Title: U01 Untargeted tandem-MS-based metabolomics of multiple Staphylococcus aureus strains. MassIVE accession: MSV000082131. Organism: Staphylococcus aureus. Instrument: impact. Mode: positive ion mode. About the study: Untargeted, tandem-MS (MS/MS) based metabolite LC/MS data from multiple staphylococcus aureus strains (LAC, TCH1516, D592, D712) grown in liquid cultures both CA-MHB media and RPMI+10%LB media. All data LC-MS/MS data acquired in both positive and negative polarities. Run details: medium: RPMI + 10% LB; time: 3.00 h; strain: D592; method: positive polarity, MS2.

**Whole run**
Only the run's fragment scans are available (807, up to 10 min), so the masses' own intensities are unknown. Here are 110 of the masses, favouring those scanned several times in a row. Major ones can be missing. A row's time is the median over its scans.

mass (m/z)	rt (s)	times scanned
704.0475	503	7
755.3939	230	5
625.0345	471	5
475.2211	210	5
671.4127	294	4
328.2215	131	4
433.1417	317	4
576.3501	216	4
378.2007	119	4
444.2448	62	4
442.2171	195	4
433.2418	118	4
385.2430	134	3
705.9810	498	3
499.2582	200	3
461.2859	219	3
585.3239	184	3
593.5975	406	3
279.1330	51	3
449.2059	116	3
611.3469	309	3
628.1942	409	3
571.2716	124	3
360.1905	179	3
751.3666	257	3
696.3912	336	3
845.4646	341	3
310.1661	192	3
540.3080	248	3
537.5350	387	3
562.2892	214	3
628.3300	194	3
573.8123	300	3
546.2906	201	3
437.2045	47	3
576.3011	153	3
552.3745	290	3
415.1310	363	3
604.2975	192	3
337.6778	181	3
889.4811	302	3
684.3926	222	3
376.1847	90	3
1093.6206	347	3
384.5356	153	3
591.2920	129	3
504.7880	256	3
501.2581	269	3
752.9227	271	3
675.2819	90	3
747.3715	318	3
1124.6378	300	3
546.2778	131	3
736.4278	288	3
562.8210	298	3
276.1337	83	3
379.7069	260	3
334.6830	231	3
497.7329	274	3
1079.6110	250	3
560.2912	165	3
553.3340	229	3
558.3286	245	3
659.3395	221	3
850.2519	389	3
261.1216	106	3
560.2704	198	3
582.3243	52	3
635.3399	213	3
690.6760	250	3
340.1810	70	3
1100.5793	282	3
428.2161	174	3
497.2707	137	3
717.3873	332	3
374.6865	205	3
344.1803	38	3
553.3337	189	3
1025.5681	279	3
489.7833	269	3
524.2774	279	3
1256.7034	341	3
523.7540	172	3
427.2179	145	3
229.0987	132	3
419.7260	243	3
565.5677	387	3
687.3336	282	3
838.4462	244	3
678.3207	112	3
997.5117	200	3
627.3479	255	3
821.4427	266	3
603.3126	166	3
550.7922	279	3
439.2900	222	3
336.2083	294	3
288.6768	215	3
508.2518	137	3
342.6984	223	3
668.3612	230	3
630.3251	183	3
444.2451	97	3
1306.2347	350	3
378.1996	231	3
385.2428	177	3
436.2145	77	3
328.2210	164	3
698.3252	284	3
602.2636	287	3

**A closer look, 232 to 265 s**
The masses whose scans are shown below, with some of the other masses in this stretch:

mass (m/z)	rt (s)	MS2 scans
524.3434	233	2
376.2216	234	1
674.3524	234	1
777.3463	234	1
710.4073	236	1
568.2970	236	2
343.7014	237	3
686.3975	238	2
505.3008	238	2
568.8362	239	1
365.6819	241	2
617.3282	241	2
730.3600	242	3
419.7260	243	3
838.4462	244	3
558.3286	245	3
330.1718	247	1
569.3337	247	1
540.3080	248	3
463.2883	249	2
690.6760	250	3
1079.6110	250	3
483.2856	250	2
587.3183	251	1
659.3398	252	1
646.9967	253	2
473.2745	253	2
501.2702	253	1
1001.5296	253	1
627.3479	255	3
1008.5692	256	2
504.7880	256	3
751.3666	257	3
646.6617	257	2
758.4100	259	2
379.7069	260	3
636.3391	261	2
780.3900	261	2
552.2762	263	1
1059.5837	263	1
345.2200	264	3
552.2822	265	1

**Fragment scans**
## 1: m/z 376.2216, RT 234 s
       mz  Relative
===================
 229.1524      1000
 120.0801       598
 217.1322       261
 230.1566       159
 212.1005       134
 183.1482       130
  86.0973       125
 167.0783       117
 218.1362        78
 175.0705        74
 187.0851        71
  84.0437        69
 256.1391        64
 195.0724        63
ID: Ion formula probably C20H30N3O4+.
Chance of each structure for C20H29N3O4 [M+H]+:
  Phe-Pro-Ile, CCC(C)C(NC(=O)C1CCCN1C(=O)C(N)Cc1ccccc1)C(=O)O (0.38)
  CC(C)C(NC(=O)C1CCN(C(=O)C(N)Cc2ccccc2)CC1)C(=O)O (0.05)
  other (0.57)
Peak assignments:
  m/z 84.0437 C4H6NO+
  m/z 86.0973 C5H12N+
  m/z 120.0801 C8H10N+
  m/z 175.0705 C6H11N2O4+
  m/z 183.1482 C10H19N2O+
  m/z 187.0851 C11H11N2O+
  m/z 212.1005 C9H14N3O3+
  m/z 217.1322 C13H17N2O+
  m/z 229.1524 C11H21N2O3+

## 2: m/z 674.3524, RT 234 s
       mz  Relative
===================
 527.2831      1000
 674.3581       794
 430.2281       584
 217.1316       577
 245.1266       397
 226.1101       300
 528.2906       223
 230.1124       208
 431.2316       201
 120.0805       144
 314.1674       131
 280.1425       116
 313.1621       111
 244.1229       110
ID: Mass differences fit C6H10O4 to 528.2906. Small ions: 120.0805 C8H10N+.

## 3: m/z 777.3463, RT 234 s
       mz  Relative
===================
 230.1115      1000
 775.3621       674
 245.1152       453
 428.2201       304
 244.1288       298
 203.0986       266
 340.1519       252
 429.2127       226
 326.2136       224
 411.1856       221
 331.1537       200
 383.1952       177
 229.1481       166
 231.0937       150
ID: Ion formula probably C35H50N7O13+. The selected precursor is its M+1 isotope peak.

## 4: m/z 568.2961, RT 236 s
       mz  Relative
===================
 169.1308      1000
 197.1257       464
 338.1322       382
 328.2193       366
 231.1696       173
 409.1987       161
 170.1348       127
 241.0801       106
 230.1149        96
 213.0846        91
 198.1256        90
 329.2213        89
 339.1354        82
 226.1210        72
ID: C26H42N5O9+; most likely C26H41N5O9 as [M+H]+. No structure assigned.
Peak assignments:
  m/z 198.1256 C14H16N+
  m/z 226.1210 C15H16NO+
  m/z 231.1696 C11H23N2O3+
  m/z 241.0801 C10H13N2O5+
  m/z 338.1322 C15H20N3O6+

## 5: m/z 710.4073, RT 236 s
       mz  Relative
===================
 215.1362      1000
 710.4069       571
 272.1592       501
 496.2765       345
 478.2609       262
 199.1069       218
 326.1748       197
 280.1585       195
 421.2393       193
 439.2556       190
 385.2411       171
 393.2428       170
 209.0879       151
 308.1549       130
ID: Tentatively CC(C)CC(NC(=O)C(NC(=O)C1CCCN1C(=O)C(N)CCC(=O)O)C(C)C)C(=O)NCC(=O)N1CCCC1C(=O)NC(C(=O)O)C(C)C or a related isomer (C33H55N7O10, [M+H]+).
Peak assignments:
  m/z 199.1069 C9H15N2O3+
  m/z 209.0879 C5H13N4O5+
  m/z 280.1585 C9H22N5O5+
  m/z 308.1549 C10H22N5O6+
  m/z 496.2765 C23H38N5O7+
  m/z 710.4069 C33H56N7O10+ (precursor)

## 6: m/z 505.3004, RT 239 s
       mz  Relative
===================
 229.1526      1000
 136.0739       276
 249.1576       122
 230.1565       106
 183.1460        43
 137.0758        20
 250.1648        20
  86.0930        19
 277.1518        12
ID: Tentatively CCC(C)C(NC(=O)C1CCCN1C(=O)C(NC(=O)C(N)Cc1ccc(O)cc1)C(C)CC)C(=O)O or a related isomer (C26H40N4O6, [M+H]+).
Chance of each structure for C26H40N4O6 [M+H]+:
  CCC(C)C(NC(=O)C1CCCN1C(=O)C(NC(=O)C(N)Cc1ccc(O)cc1)C(C)CC)C(=O)O (0.38)
  CCC(C)C(NC(=O)C1CCCN1C(=O)C(CC(C)C)NC(=O)C(N)Cc1ccc(O)cc1)C(=O)O (in silico) (0.03)
  CCC(C)C(NC(=O)C(N)Cc1ccc(O)cc1)C(=O)N1CCCC1C(=O)NC(CC(C)C)C(=O)O (in silico) (0.03)
  other (0.56)
Peak assignments:
  m/z 229.1526 C11H21N2O3+
  m/z 249.1576 C14H21N2O2+

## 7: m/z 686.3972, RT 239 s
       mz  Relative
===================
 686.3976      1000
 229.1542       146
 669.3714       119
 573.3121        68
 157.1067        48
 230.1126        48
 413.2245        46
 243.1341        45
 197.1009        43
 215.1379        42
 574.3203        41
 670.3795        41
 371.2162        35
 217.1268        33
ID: Tentatively CCC(C)C(NC(=O)C1CCCN1C(=O)C(Cc1ccccc1)NC(=O)C1CCCN1C(=O)CNC(=O)C(N)CCCNC(=N)N)C(=O)O or a related isomer (C33H51N9O7, [M+H]+). Likely class: Polypeptides.
Peak assignments:
  m/z 157.1067 C6H13N4O+
  m/z 215.1379 C10H19N2O3+
  m/z 229.1542 C11H21N2O3+
  m/z 669.3714 C33H49N8O7+ (loss of NH3)
  m/z 686.3976 C33H52N9O7+ (precursor)

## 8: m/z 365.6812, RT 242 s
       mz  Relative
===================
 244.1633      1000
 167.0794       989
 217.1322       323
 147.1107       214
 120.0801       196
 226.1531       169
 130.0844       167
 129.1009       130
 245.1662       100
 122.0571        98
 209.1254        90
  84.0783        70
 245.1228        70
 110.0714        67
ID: Small ions: 147.1107 C6H15N2O2+, 120.0801 C8H10N+. Commonly read as 120.0801 (phenylalanine immonium), though other structures fit.

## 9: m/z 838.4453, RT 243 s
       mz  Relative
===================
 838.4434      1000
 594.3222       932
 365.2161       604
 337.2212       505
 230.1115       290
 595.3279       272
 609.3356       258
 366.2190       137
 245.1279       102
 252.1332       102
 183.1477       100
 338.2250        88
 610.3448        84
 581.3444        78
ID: Tentatively CCC(C)C(NC(=O)C1CCCN1C(=O)CNC(=O)C1CCCN1C(=O)C(Cc1ccccc1)NC(=O)C1CCCN1)C(=O)N1CCCC1C(=O)NC(CC(N)=O)C(=O)O or a related isomer (C41H59N9O10, [M+H]+). Likely class: Peptidomimetics.
Peak assignments:
  m/z 183.1477 C10H19N2O+
  m/z 245.1279 C14H17N2O2+
  m/z 252.1332 C12H18N3O3+
  m/z 838.4434 C41H60N9O10+ (precursor)

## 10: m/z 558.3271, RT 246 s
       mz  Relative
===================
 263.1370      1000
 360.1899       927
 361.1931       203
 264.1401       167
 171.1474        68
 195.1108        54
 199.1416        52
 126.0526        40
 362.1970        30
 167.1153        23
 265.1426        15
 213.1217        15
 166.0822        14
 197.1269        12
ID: Likely CC(C)C(N)C(=O)NC(C(=O)N1CCCC1C(=O)N1CCCC1C(=O)NC(Cc1ccccc1)C(=O)O)C(C)C or a close isomer (C29H43N5O6, [M+H]+).
Peak assignments:
  m/z 171.1474 C9H19N2O+
  m/z 195.1108 C10H15N2O2+
  m/z 263.1370 C14H19N2O3+
  m/z 360.1899 C19H26N3O4+

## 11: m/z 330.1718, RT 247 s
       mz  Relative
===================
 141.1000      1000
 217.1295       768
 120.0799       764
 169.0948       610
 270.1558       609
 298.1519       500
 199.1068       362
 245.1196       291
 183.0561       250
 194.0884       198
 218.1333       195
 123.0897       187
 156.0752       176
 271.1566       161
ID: Unknown.

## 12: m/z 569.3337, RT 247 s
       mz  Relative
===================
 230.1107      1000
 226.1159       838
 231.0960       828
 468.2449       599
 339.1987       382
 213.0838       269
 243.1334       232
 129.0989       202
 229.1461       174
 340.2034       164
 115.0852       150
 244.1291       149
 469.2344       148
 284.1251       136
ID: Small ions: 115.0852 C5H11N2O+.

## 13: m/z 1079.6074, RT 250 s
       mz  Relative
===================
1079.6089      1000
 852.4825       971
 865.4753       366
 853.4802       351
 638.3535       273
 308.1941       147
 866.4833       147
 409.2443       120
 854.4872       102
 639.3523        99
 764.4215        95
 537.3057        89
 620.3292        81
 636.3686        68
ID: Tentatively CCC(C)C(NC(=O)C(N)CC(N)=O)C(=O)N1CCCC1C(=O)N1CCCC1C(=O)NC(CC(C)C)C(=O)NC(C(=O)NC(CCC(N)=O)C(=O)NC(C(=O)N1CCCC1C(=O)NC(C(=O)O)C(C)C)C(C)O)C(C)O or a related isomer (C49H82N12O15, [M+H]+).
Chance of each structure for C49H82N12O15 [M+H]+:
  CCC(C)C(NC(=O)C(N)CC(N)=O)C(=O)N1CCCC1C(=O)N1CCCC1C(=O)NC(CC(C)C)C(=O)NC(C(=O)NC(CCC(N)=O)C(=O)NC(C(=O)N1CCCC1C(=O)NC(C(=O)O)C(C)C)C(C)O)C(C)O (0.34)
  CC(C)CC(NC(=O)C1CCCN1C(=O)C1CCCN1C(=O)C(CC(C)C)NC(=O)C(N)CC(N)=O)C(=O)NC(C(=O)NC(CCC(N)=O)C(=O)NC(C(=O)N1CCCC1C(=O)NC(C(=O)O)C(C)C)C(C)O)C(C)O (in silico) (0.03)
  other (0.63)

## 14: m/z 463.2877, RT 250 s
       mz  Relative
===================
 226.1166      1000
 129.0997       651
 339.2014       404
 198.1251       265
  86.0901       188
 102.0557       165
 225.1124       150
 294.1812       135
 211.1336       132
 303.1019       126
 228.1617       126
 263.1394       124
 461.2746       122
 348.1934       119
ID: Small ions: 102.0557 C4H8NO2+.

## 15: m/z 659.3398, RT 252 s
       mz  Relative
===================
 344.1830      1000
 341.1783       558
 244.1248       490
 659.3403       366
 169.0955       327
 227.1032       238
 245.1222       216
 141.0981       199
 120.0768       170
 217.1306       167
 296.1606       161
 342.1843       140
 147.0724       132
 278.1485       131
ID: C32H47N6O9+; most likely C32H46N6O9 as [M+H]+. No structure assigned.
Chance of each structure for C32H46N6O9 [M+H]+:
  CC(N)C(=O)N1CCCC1C(=O)NC(Cc1ccccc1)C(=O)N1CCCC1C(=O)NC(CCC(=O)O)C(=O)NC(C(=O)O)C(C)C (in silico) (0.13)
  other (0.87)
Peak assignments:
  m/z 120.0768 C3H10N3O2+
  m/z 169.0955 C8H13N2O2+
  m/z 244.1248 C5H18N5O6+
  m/z 245.1222 C9H17N4O4+
  m/z 278.1485 C14H20N3O3+
  m/z 659.3403 C32H47N6O9+ (precursor)

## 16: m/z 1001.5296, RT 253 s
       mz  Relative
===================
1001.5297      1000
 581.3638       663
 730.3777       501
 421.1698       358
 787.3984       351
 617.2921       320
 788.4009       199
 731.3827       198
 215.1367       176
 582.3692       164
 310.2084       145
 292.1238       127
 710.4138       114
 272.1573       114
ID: C47H73N10O14+; most likely C47H72N10O14 as [M+H]+. No structure assigned.
Chance of each structure for C47H72N10O14 [M+H]+:
  CC(C)CC(NC(=O)C(NC(=O)C1CCCN1C(=O)C(CCC(=O)O)NC(=O)C(CCC(N)=O)NC(=O)C(N)Cc1ccc(O)cc1)C(C)C)C(=O)NCC(=O)N1CCCC1C(=O)NC(C(=O)O)C(C)C (0.43)
  other (0.57)

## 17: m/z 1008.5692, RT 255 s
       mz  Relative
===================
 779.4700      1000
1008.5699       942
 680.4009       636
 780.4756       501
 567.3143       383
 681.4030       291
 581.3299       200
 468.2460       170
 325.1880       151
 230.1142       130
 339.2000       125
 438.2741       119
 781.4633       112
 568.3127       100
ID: Tentatively CCC(C)C(NC(=O)C(CCC(=O)O)NC(=O)C(CC(C)C)NC(=O)C(CCC(N)=O)NC(=O)C1CCCN1C(=O)C(N)C(C)C)C(=O)NC(C(=O)N1CCCC1C(=O)NC(CC(N)=O)C(=O)O)C(C)C or a related isomer (C46H77N11O14, [M+H]+).

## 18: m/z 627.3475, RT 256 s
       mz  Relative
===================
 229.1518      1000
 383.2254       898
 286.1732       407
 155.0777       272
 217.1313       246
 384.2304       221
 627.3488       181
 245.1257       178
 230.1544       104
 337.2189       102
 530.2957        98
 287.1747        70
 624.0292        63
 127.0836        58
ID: Likely Isoleucine, L-prolyl-phenylalanyl-prolylglycyl-prolyl-, CCC(C)C(NC(=O)C1CCCN1C(=O)CNC(=O)C1CCCN1C(=O)C(Cc1ccccc1)NC(=O)C1CCCN1)C(=O)O or a close isomer (C32H46N6O7, [M+H]+).
Peak assignments:
  m/z 530.2957 C27H40N5O6+ (loss of C5H7NO)
  m/z 627.3488 C32H47N6O7+ (precursor)

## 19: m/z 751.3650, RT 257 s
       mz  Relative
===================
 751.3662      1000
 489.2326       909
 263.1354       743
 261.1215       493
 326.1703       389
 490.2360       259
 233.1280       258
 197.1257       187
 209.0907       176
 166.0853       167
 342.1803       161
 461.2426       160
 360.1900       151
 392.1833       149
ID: Likely CC(C)C(NC(=O)C1CCCN1C(=O)C(N)Cc1ccc(O)cc1)C(=O)NC(CCC(=O)O)C(=O)N1CCCC1C(=O)NC(Cc1ccccc1)C(=O)O or a close isomer (C38H50N6O10, [M+H]+).
Peak assignments:
  m/z 166.0853 C9H12NO2+
  m/z 209.0907 C10H13N2O3+
  m/z 233.1280 C13H17N2O2+
  m/z 261.1215 C14H17N2O3+
  m/z 326.1703 C15H24N3O5+
  m/z 342.1803 C19H24N3O3+
  m/z 360.1900 C19H26N3O4+
  m/z 751.3662 C38H51N6O10+ (precursor)

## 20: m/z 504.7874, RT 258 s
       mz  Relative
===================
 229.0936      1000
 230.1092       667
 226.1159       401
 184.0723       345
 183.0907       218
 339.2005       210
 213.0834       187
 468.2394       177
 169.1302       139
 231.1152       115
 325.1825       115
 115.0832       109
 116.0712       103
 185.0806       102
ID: Small ions: 116.0712 C5H10NO2+.

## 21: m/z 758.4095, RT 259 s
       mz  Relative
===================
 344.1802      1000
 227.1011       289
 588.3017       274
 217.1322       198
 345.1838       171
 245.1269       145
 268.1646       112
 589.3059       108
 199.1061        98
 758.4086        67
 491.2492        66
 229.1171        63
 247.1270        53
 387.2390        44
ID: C37H56N7O10+; most likely C37H55N7O10 as [M+H]+. No structure assigned. Likely class: Carboxylic acids and derivatives.
Chance of each structure for C37H55N7O10 [M+H]+:
  CC(NC(=O)C(N)C(C)C)C(=O)N1CCCC1C(=O)NC(Cc1ccccc1)C(=O)N1CCCC1C(=O)NC(CCC(=O)O)C(=O)NC(C(=O)O)C(C)C (in silico) (0.22)
  other (0.78)
Peak assignments:
  m/z 199.1061 C9H15N2O3+
  m/z 217.1322 C13H17N2O+
  m/z 245.1269 C14H17N2O2+
  m/z 268.1646 C13H22N3O3+
  m/z 758.4086 C37H56N7O10+ (precursor)

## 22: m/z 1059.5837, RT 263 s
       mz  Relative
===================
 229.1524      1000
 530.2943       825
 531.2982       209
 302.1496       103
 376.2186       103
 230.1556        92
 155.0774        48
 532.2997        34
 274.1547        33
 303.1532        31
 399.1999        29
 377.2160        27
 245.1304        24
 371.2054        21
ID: The ion is C54H79N10O12+.

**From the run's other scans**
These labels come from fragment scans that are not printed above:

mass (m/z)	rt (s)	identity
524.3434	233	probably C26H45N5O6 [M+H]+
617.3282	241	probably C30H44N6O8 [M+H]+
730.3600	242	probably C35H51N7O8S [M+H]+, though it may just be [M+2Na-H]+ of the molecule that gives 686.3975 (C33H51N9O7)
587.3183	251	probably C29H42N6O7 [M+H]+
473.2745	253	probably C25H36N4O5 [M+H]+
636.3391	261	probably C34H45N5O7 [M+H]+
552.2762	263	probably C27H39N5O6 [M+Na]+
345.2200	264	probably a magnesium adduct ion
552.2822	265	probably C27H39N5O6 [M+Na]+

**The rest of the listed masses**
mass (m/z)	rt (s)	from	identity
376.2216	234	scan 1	tentatively C20H30N3O4+
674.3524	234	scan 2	no label
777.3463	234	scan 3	perhaps an isotope peak of C35H50N7O13+
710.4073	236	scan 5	tentatively CC(C)CC(NC(=O)C(NC(=O)C1CCCN1C(=O)C(N)CCC(=O)O)C(C)C)C(=O)NCC(=O)N1CCCC1C(=O)NC(C(=O)O)C(C)C or an isomer, C33H55N7O10 [M+H]+
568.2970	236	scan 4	probably C26H41N5O9 [M+H]+
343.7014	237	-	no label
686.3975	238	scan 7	tentatively CCC(C)C(NC(=O)C1CCCN1C(=O)C(Cc1ccccc1)NC(=O)C1CCCN1C(=O)CNC(=O)C(N)CCCNC(=N)N)C(=O)O or an isomer, C33H51N9O7 [M+H]+
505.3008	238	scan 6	tentatively CCC(C)C(NC(=O)C1CCCN1C(=O)C(NC(=O)C(N)Cc1ccc(O)cc1)C(C)CC)C(=O)O or an isomer, C26H40N4O6 [M+H]+
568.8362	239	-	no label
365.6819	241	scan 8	no label
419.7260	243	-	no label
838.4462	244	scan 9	tentatively CCC(C)C(NC(=O)C1CCCN1C(=O)CNC(=O)C1CCCN1C(=O)C(Cc1ccccc1)NC(=O)C1CCCN1)C(=O)N1CCCC1C(=O)NC(CC(N)=O)C(=O)O or an isomer, C41H59N9O10 [M+H]+
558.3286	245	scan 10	likely CC(C)C(N)C(=O)NC(C(=O)N1CCCC1C(=O)N1CCCC1C(=O)NC(Cc1ccccc1)C(=O)O)C(C)C or an isomer, C29H43N5O6 [M+H]+
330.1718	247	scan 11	no label
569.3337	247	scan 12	no label
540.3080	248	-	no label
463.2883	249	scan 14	no label
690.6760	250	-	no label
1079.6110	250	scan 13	tentatively CCC(C)C(NC(=O)C(N)CC(N)=O)C(=O)N1CCCC1C(=O)N1CCCC1C(=O)NC(CC(C)C)C(=O)NC(C(=O)NC(CCC(N)=O)C(=O)NC(C(=O)N1CCCC1C(=O)NC(C(=O)O)C(C)C)C(C)O)C(C)O or an isomer, C49H82N12O15 [M+H]+
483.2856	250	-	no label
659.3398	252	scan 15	probably C32H46N6O9 [M+H]+
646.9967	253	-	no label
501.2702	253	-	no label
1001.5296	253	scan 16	probably C47H72N10O14 [M+H]+
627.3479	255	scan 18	likely Isoleucine, L-prolyl-phenylalanyl-prolylglycyl-prolyl- or an isomer, C32H46N6O7 [M+H]+
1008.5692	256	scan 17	tentatively CCC(C)C(NC(=O)C(CCC(=O)O)NC(=O)C(CC(C)C)NC(=O)C(CCC(N)=O)NC(=O)C1CCCN1C(=O)C(N)C(C)C)C(=O)NC(C(=O)N1CCCC1C(=O)NC(CC(N)=O)C(=O)O)C(C)C or an isomer, C46H77N11O14 [M+H]+
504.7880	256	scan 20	no label
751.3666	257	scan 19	likely CC(C)C(NC(=O)C1CCCN1C(=O)C(N)Cc1ccc(O)cc1)C(=O)NC(CCC(=O)O)C(=O)N1CCCC1C(=O)NC(Cc1ccccc1)C(=O)O or an isomer, C38H50N6O10 [M+H]+
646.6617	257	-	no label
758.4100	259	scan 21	probably C37H55N7O10 [M+H]+
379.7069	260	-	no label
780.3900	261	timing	probably [M+Na]+ of the molecule that gives 758.4100 (C37H55N7O10)
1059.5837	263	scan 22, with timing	probably [2M+H]+ of the molecule that gives 552.2762 (C27H39N5O6)

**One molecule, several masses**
- At 259 s, 2 masses probably come from one molecule, C37H55N7O10: 758.4100 [M+H]+ and 780.3900 [M+Na]+.
- At 263 s, 2 masses probably come from one molecule, C27H39N5O6: 552.2762 [M+Na]+ and 1059.5837 [2M+H]+.